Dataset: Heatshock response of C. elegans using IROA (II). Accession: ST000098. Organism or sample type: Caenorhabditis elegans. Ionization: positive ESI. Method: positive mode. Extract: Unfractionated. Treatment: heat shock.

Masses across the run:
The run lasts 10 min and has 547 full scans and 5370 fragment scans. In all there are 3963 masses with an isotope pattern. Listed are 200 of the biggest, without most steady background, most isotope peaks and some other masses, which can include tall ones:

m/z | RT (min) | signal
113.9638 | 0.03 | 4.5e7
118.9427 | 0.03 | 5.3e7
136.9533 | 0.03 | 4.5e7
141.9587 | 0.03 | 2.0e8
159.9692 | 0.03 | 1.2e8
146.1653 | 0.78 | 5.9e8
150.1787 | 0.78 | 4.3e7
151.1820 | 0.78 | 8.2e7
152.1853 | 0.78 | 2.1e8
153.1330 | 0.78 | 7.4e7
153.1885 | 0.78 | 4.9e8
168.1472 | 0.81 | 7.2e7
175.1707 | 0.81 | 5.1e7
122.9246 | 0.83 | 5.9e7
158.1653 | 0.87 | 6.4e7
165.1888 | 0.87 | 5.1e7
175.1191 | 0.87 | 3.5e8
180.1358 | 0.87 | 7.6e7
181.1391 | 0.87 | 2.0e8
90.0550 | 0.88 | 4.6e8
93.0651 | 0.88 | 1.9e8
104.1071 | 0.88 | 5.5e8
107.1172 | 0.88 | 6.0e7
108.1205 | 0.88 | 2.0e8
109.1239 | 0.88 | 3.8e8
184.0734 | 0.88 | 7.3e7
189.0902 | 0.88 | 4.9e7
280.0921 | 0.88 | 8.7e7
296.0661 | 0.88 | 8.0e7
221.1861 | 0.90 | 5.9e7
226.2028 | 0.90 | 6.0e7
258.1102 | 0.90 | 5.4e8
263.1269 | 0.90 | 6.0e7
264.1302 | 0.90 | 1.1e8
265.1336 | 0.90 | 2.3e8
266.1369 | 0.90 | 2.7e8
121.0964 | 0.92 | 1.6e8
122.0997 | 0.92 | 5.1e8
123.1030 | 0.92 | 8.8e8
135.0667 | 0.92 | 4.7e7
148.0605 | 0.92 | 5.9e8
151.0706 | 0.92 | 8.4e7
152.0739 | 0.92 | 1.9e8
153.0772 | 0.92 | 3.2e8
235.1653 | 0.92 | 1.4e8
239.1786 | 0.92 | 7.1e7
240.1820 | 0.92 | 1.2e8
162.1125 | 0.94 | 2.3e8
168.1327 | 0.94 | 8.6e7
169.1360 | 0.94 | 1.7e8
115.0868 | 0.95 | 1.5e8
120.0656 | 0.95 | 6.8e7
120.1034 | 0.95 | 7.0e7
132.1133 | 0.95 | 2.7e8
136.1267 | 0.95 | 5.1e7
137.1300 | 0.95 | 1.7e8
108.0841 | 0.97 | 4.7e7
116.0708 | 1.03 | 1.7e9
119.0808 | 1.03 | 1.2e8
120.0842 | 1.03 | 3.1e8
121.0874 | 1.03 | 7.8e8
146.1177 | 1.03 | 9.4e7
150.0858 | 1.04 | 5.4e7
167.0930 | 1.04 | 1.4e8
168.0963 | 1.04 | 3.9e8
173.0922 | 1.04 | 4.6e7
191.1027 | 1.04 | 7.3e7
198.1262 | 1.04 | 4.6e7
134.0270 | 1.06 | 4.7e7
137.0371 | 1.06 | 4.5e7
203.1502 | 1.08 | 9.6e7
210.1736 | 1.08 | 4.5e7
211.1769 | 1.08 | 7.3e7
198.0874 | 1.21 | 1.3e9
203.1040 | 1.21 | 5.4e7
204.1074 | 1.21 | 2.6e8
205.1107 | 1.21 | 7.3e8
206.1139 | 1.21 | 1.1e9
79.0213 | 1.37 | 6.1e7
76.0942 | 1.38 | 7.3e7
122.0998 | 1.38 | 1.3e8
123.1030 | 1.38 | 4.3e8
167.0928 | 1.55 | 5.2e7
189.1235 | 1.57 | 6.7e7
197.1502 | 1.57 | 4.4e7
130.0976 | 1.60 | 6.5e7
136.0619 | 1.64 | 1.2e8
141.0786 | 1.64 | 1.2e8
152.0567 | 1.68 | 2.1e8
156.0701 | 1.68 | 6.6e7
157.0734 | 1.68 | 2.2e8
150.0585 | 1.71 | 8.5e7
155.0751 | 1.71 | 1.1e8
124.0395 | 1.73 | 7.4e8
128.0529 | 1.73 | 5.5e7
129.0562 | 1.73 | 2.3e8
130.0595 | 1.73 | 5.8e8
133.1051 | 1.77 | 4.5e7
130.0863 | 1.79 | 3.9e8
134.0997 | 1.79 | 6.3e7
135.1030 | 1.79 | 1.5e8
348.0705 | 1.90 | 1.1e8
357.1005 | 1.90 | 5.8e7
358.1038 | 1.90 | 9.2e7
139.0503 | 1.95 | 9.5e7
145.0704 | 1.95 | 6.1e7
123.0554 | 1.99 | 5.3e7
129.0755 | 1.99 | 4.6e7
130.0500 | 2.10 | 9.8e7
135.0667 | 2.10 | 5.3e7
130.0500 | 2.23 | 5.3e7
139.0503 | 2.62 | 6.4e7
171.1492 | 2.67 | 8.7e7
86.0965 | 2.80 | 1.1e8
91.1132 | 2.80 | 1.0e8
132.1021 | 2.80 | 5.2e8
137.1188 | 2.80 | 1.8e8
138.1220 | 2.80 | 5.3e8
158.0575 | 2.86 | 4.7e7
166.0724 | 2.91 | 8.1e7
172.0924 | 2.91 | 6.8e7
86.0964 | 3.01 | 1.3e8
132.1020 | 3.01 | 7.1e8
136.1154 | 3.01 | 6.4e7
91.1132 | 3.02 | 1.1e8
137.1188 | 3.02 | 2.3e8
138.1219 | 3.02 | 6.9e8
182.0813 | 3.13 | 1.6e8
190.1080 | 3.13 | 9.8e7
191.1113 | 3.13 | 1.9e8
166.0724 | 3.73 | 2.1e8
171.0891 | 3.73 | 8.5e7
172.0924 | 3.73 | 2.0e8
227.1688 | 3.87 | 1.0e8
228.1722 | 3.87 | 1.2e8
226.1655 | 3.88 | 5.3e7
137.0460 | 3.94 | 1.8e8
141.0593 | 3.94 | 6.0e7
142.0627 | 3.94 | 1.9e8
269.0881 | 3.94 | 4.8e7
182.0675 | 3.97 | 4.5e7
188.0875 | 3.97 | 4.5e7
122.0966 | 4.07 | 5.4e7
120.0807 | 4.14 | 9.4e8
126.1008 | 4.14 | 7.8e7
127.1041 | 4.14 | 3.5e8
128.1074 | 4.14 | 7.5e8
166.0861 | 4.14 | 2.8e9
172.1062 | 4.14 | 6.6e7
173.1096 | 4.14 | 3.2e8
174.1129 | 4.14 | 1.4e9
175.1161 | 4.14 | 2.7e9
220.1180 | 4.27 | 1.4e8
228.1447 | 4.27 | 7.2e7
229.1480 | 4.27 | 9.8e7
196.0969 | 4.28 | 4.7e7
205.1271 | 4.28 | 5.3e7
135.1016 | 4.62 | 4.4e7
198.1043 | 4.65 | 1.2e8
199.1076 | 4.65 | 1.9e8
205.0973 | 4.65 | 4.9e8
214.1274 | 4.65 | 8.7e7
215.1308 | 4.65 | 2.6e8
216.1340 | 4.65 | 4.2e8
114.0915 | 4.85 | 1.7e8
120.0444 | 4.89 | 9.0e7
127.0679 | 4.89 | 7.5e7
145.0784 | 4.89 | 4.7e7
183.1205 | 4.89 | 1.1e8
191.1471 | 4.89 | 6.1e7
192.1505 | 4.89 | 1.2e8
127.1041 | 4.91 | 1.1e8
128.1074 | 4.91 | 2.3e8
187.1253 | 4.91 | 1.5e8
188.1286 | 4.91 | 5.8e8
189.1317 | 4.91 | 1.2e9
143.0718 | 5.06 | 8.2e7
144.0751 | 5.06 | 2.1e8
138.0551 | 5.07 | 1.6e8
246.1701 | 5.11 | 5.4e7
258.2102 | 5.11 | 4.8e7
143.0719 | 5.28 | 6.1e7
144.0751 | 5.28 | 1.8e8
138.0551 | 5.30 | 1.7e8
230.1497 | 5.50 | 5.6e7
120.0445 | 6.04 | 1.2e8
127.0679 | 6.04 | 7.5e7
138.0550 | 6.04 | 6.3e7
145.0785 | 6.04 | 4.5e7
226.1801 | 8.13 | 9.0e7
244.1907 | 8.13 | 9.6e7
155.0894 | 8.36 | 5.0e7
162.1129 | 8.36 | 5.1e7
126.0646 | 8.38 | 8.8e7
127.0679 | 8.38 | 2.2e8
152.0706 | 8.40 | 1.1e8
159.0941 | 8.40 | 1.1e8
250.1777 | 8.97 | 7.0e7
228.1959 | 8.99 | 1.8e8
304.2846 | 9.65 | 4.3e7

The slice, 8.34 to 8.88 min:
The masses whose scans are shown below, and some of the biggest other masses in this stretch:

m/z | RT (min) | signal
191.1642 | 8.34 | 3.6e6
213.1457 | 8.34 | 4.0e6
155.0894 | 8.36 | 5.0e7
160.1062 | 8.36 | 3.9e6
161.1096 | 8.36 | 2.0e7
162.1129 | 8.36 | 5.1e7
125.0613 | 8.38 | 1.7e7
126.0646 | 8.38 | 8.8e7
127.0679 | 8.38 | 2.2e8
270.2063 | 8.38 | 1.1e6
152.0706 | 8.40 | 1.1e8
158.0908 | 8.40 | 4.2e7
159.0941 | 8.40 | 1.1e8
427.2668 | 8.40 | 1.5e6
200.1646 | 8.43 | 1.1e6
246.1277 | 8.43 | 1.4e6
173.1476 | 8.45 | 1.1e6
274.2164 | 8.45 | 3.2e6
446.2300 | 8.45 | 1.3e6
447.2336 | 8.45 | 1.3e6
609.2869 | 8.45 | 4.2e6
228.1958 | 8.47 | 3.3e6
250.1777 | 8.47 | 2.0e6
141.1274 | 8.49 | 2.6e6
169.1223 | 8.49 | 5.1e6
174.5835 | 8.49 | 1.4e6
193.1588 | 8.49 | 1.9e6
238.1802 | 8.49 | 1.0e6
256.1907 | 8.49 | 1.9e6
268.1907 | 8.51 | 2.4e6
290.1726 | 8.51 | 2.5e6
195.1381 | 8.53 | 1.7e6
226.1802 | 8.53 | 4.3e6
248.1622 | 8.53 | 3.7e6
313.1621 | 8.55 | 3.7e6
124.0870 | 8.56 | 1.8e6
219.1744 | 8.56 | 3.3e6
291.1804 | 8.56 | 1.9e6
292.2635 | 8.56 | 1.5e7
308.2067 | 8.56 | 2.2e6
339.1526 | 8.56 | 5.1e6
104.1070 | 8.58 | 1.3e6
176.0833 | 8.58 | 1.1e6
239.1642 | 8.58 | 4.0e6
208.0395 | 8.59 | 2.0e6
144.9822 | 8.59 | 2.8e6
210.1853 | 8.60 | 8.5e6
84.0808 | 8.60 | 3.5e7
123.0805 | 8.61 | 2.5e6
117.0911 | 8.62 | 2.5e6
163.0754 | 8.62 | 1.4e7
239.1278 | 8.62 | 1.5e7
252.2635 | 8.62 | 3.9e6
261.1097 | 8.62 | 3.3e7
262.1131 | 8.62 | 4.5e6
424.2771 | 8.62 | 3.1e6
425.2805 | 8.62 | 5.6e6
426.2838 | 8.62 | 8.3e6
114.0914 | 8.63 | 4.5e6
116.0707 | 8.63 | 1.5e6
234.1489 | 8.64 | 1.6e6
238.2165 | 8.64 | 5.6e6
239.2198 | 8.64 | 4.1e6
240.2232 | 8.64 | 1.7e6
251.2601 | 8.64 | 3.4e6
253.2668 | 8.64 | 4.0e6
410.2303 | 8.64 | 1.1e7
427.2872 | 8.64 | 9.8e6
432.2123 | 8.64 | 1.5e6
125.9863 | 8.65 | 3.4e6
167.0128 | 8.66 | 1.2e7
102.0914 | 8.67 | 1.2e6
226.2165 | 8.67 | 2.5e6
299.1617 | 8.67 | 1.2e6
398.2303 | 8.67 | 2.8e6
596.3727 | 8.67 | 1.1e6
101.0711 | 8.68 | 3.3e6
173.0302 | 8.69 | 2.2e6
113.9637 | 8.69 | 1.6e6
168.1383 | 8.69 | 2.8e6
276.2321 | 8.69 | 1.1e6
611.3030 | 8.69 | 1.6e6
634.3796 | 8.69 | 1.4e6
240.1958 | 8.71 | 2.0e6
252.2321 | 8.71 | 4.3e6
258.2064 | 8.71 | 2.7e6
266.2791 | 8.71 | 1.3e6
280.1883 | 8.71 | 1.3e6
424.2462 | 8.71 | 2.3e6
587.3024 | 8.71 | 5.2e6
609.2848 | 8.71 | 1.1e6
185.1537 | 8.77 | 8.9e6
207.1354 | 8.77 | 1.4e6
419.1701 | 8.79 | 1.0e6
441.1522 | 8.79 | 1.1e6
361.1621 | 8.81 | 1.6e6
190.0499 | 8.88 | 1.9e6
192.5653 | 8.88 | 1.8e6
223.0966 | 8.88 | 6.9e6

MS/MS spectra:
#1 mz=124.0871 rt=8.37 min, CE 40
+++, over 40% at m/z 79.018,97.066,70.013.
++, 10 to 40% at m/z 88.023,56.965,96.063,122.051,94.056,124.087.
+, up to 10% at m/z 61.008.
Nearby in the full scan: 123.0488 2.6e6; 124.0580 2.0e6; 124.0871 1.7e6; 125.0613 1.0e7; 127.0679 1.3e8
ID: Best ion formula, uncertain: C6H10N3+. This ion alone may not settle the call. Much of the strong signal is not assigned to this ion. The spectrum may be mixed.

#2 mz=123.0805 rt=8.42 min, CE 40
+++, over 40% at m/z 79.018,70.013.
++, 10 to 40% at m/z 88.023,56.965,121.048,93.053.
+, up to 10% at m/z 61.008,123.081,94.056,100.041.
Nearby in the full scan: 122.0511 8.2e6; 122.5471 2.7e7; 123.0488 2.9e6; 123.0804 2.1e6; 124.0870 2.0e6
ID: C8H11O+; most likely C8H10O as [M+H]+. No structure assigned. Much of the strong signal is not assigned to this ion. The spectrum may be mixed.

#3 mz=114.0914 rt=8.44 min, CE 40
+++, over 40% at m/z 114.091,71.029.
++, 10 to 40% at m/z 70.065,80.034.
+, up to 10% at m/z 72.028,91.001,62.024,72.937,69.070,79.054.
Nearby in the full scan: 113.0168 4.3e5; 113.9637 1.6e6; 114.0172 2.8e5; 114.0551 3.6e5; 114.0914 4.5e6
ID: C6H12NO+; most likely C6H11NO as [M+H]+. No structure assigned.

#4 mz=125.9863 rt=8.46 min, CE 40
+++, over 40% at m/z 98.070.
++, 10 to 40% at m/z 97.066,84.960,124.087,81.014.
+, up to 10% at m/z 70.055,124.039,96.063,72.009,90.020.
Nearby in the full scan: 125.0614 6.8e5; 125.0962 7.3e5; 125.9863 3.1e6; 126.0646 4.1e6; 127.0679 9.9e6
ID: No confident match or formula. The spectrum may be mixed.

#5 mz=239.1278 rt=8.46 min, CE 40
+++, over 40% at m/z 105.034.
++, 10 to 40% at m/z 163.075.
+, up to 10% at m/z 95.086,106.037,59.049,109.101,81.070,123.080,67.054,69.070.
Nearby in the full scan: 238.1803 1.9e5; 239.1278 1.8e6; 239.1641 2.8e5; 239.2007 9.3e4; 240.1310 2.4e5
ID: C13H19O4+; most likely C13H18O4 as [M+H]+. No structure assigned.
Candidates for C13H18O4 [M+H]+, with the chance of each:
- 2-[2-(2-methoxyethoxy)ethoxy]-1-phenylethanone, COCCOCCOCC(=O)c1ccccc1 0.14
- 1-(2-hydroxypropoxy)propan-2-yl benzoate, CC(O)COCC(C)OC(=O)c1ccccc1 0.09
- something else 0.77
Fragment ions:
- 59.049 C3H7O+
- 81.070 C6H9+
- 95.086 C7H11+
- 105.034 C7H5O+
- 109.101 C8H13+
- 163.075 C10H11O2+ loss of C3H8O2

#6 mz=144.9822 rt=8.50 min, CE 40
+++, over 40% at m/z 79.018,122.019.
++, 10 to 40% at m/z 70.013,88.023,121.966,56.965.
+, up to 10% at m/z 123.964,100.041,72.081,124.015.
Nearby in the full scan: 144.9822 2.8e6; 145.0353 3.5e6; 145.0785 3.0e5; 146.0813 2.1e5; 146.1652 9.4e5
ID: Unknown. The spectrum may be mixed.

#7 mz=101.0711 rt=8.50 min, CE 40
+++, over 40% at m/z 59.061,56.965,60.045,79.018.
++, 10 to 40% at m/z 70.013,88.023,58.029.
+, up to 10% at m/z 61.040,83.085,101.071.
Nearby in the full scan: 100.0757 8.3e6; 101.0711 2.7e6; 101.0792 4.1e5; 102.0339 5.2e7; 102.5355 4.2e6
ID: Best ion formula, uncertain: C4H9N2O+.

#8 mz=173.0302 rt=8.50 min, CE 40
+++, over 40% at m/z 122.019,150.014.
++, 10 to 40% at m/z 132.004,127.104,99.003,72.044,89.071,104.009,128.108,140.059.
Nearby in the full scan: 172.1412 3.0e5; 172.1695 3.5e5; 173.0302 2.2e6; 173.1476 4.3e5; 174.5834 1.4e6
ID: Not annotated.

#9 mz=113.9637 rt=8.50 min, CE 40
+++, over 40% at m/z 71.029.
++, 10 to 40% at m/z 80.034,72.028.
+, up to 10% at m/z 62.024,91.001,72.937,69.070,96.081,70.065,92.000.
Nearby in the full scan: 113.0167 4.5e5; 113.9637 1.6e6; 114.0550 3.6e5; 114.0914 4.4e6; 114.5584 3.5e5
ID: No confident match or formula. The spectrum may be mixed.

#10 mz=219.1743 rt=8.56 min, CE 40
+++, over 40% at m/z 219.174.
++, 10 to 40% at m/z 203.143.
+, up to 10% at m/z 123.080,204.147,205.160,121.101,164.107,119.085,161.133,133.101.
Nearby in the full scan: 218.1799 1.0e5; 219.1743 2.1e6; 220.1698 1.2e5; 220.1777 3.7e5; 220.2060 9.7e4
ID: Composition C15H23O+; not identified further.
Fragment ions:
- 119.085 C9H11+
- 121.101 C9H13+ loss of C6H10O
- 123.080 C8H11O+ loss of C7H12
- 133.101 C10H13+ loss of C5H10O
- 161.133 C12H17+ loss of C3H6O
- 203.143 C14H19O+ loss of CH4
- 205.160 C14H21O+ loss of CH2
- 219.174 precursor

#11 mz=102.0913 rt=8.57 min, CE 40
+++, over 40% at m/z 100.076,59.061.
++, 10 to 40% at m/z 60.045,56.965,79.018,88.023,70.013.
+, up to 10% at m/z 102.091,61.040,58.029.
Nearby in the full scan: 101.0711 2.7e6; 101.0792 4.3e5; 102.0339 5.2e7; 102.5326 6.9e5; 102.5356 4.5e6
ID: Composition C5H12NO+; not identified further. The spectrum may be mixed.

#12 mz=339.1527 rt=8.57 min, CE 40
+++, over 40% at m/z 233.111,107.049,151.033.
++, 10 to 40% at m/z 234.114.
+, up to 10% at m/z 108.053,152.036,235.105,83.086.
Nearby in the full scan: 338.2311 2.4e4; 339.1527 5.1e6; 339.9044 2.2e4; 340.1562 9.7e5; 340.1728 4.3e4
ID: C20H23N2OS+; most likely C20H22N2OS as [M+H]+. No structure assigned.
Fragment ions:
- 107.049 C7H7O+
- 151.033 C7H7N2S+
- 233.111 C13H17N2S+

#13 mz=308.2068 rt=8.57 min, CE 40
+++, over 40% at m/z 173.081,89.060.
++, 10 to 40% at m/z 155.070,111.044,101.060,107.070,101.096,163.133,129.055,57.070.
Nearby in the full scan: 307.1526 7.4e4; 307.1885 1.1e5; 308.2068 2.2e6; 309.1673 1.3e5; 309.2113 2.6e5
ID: Composition C14H30NO6+; not identified further.
Fragment ions:
- 57.070 C4H9+
- 89.060 C4H9O2+
- 101.060 C5H9O2+
- 101.096 C6H13O+
- 107.070 C4H11O3+
- 111.044 C6H7O2+
- 129.055 C6H9O3+
- 155.070 C8H11O3+
- 163.133 C8H19O3+

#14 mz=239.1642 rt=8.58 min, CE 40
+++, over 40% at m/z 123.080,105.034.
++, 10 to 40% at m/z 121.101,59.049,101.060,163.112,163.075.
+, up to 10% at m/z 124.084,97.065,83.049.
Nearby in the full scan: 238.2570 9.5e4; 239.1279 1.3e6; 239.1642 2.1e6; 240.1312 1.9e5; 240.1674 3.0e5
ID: C14H23O3+; most likely C14H22O3 as [M+H]+. No structure assigned.
Fragment ions:
- 59.049 C3H7O+
- 83.049 C5H7O+
- 97.065 C6H9O+
- 101.060 C5H9O2+
- 105.034 C7H5O+
- 121.101 C9H13+
- 123.080 C8H11O+
- 163.112 C11H15O+ loss of C3H8O2

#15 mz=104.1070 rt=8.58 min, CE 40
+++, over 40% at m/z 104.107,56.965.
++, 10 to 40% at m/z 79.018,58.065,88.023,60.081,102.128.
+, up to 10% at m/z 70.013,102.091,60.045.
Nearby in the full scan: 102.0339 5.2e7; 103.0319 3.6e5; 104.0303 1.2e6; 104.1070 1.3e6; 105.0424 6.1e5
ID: Losses from the precursor: C2H6O to 58.065. By mass alone: 102.091 C5H12NO+, 60.081 C3H10N+, 60.045 C2H6NO+, 58.065 C3H8N+. The spectrum may be mixed.

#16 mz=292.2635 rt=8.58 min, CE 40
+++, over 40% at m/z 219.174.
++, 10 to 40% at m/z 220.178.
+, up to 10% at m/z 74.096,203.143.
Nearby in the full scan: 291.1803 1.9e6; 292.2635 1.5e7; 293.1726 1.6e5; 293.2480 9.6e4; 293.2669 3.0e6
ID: Composition C19H34NO+; not identified further. Likely class: Benzene and substituted derivatives.
Fragment ions:
- 74.096 C4H12N+
- 219.174 C15H23O+ loss of C4H11N

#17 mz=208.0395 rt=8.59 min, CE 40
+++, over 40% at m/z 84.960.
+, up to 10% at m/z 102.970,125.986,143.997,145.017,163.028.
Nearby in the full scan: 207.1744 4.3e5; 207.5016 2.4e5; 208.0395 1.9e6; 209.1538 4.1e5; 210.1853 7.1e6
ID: Reads as inorganic or metal-containing ion.

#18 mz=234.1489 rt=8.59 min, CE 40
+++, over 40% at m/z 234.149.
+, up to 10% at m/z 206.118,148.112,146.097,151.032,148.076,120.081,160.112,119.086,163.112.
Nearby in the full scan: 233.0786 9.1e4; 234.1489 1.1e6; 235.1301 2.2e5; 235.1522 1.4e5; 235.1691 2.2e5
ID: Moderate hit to Metolachlor morpholinone, CCc1cccc(C)c1N1C(=O)COCC1C; C14H19NO2 as [M+H]+. The formula is firmer than the structure. Compound class: Oxazinanes.
Fragment ions:
- 119.086 C9H11+
- 120.081 C8H10N+
- 146.097 C10H12N+ loss of C4H8O2
- 148.076 C9H10NO+ loss of C5H10O
- 148.112 C10H14N+ loss of C4H6O2
- 160.112 C11H14N+ loss of C3H6O2
- 206.118 C12H16NO2+ loss of C2H4
- 234.149 precursor

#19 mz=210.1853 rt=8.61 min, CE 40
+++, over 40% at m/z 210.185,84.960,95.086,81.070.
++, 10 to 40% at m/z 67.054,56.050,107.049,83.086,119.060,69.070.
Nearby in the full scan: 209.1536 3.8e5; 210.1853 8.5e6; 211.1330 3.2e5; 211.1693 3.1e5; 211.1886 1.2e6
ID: Composition C13H24NO+; not identified further.
Fragment ions:
- 56.050 C3H6N+
- 67.054 C5H7+
- 69.070 C5H9+
- 81.070 C6H9+
- 83.086 C6H11+
- 95.086 C7H11+
- 107.049 C7H7O+
- 210.185 precursor

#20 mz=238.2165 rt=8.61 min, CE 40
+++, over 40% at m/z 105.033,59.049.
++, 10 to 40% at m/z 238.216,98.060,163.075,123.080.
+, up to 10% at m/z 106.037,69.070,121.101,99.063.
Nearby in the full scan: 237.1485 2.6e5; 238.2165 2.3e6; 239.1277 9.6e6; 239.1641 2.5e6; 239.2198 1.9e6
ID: By mass alone: 123.080 C8H11O+, 121.101 C9H13+, 98.060 C5H8NO+, 69.070 C5H9+, 59.049 C3H7O+.

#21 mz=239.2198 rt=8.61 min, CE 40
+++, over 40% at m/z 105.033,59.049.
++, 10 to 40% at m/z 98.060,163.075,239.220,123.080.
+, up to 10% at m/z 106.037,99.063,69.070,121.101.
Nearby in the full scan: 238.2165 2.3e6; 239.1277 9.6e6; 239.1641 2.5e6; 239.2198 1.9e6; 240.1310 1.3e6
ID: Not annotated. The spectrum may be mixed.

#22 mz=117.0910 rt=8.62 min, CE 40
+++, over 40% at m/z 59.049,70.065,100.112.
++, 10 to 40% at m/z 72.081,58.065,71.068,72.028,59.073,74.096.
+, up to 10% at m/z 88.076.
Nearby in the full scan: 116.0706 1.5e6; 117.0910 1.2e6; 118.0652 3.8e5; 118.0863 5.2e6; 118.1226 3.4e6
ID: The ion at 59.049 would be the monomer if this is a proton-bound dimer. By mass alone: 88.076 C4H10NO+, 72.081 C4H10N+, 70.065 C4H8N+, 59.049 C3H7O+, 58.065 C3H8N+.

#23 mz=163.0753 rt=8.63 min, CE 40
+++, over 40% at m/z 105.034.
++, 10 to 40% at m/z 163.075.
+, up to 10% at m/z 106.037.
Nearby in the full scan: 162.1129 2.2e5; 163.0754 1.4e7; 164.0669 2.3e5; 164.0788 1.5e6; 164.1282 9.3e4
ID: Appears at about the same time as scan 5, whose fragments include this mass, so it may be a piece formed before the scan. Without that clue: Composition C10H11O2+; not identified further.
Candidates, with the chance of each:
- Allyl benzoate, C=CCOC(=O)c1ccccc1 as [M+H]+ 0.21
- Benzoylacetone, CC(=O)CC(=O)c1ccccc1 as [M+H]+ 0.11
- 3-hydroxypropyl benzoate, O=C(OCCCO)c1ccccc1 as [M+H-H2O]+ 0.06
- something else 0.62
Fragment ions:
- 105.034 C7H5O+ loss of C3H6O
- 163.075 precursor

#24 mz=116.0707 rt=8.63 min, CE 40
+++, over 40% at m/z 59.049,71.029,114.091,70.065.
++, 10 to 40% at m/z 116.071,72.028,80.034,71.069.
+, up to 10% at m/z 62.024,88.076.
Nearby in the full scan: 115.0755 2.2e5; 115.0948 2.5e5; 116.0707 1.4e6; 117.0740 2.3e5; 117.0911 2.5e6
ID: C5H10NO2+; most likely C5H9NO2 as [M+H]+. No structure assigned. Much of the strong signal is not assigned to this ion.

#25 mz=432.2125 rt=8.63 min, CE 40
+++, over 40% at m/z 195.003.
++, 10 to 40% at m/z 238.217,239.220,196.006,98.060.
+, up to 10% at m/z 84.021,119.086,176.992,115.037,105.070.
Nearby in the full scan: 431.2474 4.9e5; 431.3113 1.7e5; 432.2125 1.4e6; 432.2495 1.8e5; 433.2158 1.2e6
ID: By mass alone: 119.086 C9H11+, 105.070 C8H9+, 98.060 C5H8NO+.

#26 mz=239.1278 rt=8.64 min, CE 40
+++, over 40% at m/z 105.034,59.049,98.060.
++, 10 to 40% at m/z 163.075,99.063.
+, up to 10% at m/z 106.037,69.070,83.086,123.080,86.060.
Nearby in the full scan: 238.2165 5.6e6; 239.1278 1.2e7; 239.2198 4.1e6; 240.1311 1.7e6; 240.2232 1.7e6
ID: C13H19O4+; most likely C13H18O4 as [M+H]+. No structure assigned. Likely class: Benzene and substituted derivatives.
Fragment ions:
- 59.049 C3H7O+
- 69.070 C5H9+
- 83.086 C6H11+
- 105.034 C7H5O+
- 123.080 C8H11O+
- 163.075 C10H11O2+ loss of C3H8O2

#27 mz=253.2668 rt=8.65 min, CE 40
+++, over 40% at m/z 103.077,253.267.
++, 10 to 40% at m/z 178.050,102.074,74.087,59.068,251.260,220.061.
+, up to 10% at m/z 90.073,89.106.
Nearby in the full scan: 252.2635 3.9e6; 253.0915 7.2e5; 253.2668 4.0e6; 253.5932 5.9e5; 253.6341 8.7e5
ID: Not annotated.

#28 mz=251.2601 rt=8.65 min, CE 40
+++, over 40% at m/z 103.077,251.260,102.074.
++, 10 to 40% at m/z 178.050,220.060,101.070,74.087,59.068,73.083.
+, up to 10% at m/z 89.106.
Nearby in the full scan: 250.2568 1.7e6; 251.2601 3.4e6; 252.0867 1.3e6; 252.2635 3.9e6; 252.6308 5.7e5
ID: Unassigned.

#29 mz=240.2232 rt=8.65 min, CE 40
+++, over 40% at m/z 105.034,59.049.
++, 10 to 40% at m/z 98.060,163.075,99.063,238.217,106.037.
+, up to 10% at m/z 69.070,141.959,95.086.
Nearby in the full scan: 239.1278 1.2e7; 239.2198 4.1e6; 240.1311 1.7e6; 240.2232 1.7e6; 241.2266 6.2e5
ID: Unknown. The spectrum may be mixed.

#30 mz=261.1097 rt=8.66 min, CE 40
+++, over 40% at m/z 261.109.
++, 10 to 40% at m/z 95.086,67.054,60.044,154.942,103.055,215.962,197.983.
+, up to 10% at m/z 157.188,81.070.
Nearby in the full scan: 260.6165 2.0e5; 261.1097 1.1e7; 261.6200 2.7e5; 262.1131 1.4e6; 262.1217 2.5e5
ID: Appears at about the same time as scan 5, and the two masses fit one molecule, C13H18O4, as [M+H]+ there and [M+Na]+ here. That would make the ion C13H18NaO4+.

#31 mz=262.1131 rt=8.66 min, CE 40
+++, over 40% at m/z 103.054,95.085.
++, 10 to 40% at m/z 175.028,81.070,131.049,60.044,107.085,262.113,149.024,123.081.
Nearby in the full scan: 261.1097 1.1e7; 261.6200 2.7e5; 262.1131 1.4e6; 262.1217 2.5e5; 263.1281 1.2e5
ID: No annotation.

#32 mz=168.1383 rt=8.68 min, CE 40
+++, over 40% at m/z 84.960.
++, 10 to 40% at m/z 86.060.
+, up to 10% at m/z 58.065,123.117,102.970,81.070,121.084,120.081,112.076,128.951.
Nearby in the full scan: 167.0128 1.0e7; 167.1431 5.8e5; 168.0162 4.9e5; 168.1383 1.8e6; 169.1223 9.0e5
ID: Best ion formula, uncertain: C10H18NO+. Much of the strong signal is not assigned to this ion.

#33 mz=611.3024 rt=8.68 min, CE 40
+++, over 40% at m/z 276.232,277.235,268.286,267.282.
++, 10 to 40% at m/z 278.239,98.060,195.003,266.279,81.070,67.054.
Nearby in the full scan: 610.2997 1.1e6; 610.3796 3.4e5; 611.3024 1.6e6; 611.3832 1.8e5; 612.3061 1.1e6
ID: By mass alone: 98.060 C5H8NO+, 81.070 C6H9+, 67.054 C5H7+.

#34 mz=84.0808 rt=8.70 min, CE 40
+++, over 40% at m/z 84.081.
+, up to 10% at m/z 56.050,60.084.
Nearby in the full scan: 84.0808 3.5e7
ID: Composition C5H10N+; not identified further.
Fragment ions:
- 56.050 C3H6N+ loss of C2H4
- 84.081 precursor

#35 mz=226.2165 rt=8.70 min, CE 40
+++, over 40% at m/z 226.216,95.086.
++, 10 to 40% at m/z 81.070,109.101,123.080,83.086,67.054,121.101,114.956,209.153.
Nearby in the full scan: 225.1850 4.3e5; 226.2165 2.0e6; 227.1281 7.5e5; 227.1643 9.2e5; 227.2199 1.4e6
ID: By mass alone: 109.101 C8H13+, 95.086 C7H11+, 83.086 C6H11+, 81.070 C6H9+, 67.054 C5H7+.

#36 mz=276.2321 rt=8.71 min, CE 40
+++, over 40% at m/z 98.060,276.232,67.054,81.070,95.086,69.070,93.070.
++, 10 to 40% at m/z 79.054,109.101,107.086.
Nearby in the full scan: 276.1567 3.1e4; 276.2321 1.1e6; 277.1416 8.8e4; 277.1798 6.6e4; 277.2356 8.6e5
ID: By mass alone: 109.101 C8H13+, 107.086 C8H11+, 98.060 C5H8NO+, 95.086 C7H11+, 93.070 C7H9+, 81.070 C6H9+, 79.054 C6H7+, 69.070 C5H9+, 67.054 C5H7+.

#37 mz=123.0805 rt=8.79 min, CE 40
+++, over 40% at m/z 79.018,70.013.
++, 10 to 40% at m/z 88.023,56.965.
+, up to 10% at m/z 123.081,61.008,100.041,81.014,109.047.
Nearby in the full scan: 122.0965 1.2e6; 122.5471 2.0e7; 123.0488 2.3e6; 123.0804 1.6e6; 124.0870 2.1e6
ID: Composition C8H11O+; not identified further. Possibly formed in the source.
Fragment ions:
- 79.018 C5H3O+ loss of C3H8
- 123.081 precursor

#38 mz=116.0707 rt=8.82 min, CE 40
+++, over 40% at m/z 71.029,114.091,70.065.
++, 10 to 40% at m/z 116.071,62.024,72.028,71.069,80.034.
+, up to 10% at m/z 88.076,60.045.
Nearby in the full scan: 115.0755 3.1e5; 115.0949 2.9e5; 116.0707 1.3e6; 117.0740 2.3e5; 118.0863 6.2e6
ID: Losses from the precursor: CH2O2 to 70.065. By mass alone: 88.076 C4H10NO+, 70.065 C4H8N+, 60.045 C2H6NO+.

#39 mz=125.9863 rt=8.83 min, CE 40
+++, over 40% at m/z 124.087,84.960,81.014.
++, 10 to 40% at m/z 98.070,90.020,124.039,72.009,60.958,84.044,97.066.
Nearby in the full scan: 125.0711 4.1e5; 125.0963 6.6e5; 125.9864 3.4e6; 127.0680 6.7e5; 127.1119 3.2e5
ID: Not annotated.

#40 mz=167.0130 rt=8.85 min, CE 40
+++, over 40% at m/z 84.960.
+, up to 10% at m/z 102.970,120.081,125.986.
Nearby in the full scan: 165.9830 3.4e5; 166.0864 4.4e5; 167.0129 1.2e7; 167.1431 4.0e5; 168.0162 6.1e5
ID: Likely calcium adduct ion: CaC5H7N2O2+.

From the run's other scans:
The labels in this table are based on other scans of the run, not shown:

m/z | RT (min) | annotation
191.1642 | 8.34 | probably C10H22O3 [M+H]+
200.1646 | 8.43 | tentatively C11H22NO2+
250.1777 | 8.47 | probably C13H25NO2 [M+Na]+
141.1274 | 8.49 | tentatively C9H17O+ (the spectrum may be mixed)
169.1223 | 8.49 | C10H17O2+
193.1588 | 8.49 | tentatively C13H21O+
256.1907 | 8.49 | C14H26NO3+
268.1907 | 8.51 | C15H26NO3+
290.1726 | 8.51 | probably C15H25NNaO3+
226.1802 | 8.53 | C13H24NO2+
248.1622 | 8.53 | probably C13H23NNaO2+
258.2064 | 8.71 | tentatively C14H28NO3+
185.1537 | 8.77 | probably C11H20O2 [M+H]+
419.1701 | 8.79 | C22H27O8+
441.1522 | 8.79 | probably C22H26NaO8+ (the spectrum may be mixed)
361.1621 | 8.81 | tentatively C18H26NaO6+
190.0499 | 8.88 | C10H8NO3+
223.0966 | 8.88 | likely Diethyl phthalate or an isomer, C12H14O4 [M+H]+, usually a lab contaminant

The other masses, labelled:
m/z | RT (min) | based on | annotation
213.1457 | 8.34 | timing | probably [M+Na]+ of the molecule that gives 191.1642 (C10H22O3)
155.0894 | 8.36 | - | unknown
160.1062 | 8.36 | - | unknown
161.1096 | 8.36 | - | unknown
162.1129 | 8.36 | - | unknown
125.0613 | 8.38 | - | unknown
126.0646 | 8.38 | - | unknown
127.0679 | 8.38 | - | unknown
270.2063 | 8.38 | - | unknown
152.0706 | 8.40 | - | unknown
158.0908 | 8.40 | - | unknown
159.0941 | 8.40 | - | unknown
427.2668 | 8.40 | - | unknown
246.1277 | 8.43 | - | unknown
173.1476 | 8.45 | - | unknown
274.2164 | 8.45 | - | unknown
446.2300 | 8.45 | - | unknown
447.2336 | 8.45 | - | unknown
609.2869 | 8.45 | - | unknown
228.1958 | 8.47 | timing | probably [M+H]+ of the molecule that gives 250.1777 (C13H25NO2)
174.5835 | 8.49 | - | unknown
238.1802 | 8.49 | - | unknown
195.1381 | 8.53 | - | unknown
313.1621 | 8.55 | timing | probably [M+Na]+ of the molecule that gives 308.2067 (C14H26O6)
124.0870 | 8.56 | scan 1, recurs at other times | tentatively C6H10N3+ (the spectrum may be mixed) (perhaps background, or a peak's tail)
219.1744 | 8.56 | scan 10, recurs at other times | C15H23O+ (perhaps background, or a peak's tail)
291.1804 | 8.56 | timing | probably [M+H]+ of the molecule that gives 308.2067 (C14H26O6)
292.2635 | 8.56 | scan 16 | C19H34NO+
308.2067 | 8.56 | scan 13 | C14H30NO6+, which with 291.1804 and 313.1621 fits [M+NH4]+ of C14H26O6
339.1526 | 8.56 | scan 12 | probably C20H22N2OS [M+H]+
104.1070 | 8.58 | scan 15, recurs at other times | unknown (perhaps background, or a peak's tail)
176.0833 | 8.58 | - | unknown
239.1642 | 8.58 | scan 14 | probably C14H22O3 [M+H]+
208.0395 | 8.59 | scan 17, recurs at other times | probably an inorganic or metal-containing ion (perhaps background, or a peak's tail)
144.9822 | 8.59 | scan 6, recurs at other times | unknown (perhaps background, or a peak's tail)
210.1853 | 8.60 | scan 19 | C13H24NO+
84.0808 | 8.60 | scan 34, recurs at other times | C5H10N+ (perhaps background, or a peak's tail)
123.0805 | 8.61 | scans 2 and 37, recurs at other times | probably C8H10O [M+H]+ (the spectrum may be mixed) (perhaps background, or a peak's tail)
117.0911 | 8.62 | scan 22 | unknown
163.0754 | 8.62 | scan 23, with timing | C10H11O2+, probably an in-source fragment of the molecule that gives 239.1278 (C13H18O4)
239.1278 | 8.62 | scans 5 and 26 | probably C13H18O4 [M+H]+
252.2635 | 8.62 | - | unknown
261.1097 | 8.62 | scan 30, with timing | probably [M+Na]+ of the molecule that gives 239.1278 (C13H18O4)
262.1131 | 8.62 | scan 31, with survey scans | probably an isotope peak of 261.1097
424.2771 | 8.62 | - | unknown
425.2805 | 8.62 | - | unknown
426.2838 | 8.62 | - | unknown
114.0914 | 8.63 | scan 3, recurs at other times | probably C6H11NO [M+H]+ (perhaps background, or a peak's tail)
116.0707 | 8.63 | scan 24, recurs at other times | probably C5H9NO2 [M+H]+ (the spectrum may be mixed) (perhaps background, or a peak's tail)
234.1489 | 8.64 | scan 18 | tentatively Metolachlor morpholinone or an isomer, C14H19NO2 [M+H]+
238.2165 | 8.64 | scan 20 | unknown
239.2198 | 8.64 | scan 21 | unknown
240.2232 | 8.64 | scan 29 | unknown
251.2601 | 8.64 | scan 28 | unknown
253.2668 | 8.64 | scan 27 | unknown
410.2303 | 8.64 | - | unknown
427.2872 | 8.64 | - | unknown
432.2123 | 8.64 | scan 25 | unknown
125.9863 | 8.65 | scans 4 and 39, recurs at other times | unknown (perhaps background, or a peak's tail)
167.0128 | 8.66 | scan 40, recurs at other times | probably a calcium adduct ion (perhaps background, or a peak's tail)
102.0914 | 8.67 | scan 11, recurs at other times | probably C5H12NO+ (the spectrum may be mixed) (perhaps background, or a peak's tail)
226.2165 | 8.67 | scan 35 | unknown
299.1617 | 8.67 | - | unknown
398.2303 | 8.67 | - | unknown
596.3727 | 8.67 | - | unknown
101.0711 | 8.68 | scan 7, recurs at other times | tentatively C4H9N2O+ (perhaps background, or a peak's tail)
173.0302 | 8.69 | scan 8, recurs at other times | unknown (perhaps background, or a peak's tail)
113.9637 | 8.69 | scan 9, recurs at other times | unknown (perhaps background, or a peak's tail)
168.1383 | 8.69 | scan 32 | tentatively C10H18NO+ (the spectrum may be mixed)
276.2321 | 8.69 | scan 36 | unknown
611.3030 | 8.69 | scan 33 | unknown
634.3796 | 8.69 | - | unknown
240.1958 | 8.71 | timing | probably [M+H-H2O]+ of the molecule that gives 258.2064 (tentatively C14H27NO3)
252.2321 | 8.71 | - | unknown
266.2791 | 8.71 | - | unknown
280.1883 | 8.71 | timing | probably [M+Na]+ of the molecule that gives 258.2064 (tentatively C14H27NO3)
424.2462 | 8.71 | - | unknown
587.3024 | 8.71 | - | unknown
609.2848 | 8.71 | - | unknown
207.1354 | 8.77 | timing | probably [M+Na]+ of the molecule that gives 185.1537 (C11H20O2)
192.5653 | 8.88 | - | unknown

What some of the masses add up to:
- At 8.34 min, 2 masses probably come from one molecule, C10H22O3: 191.1642 [M+H]+ and 213.1457 [M+Na]+.
- At 8.47 min, 2 masses probably come from one molecule, C13H25NO2: 250.1777 [M+Na]+ and 228.1958 [M+H]+.
- At 8.56 min, 3 masses probably come from one molecule, C14H26O6: 308.2067 [M+NH4]+, 291.1804 [M+H]+ and 313.1621 [M+Na]+.
- At 8.62 min, 3 masses probably come from one molecule, C13H18O4: 239.1278 [M+H]+, 261.1097 [M+Na]+ and 163.0754 fragment.
- At 8.71 min, 3 masses probably come from one molecule, C14H27NO3: 258.2064 [M+H]+, 280.1883 [M+Na]+ and 240.1958 [M+H-H2O]+.
- At 8.77 min, 2 masses probably come from one molecule, C11H20O2: 185.1537 [M+H]+ and 207.1354 [M+Na]+.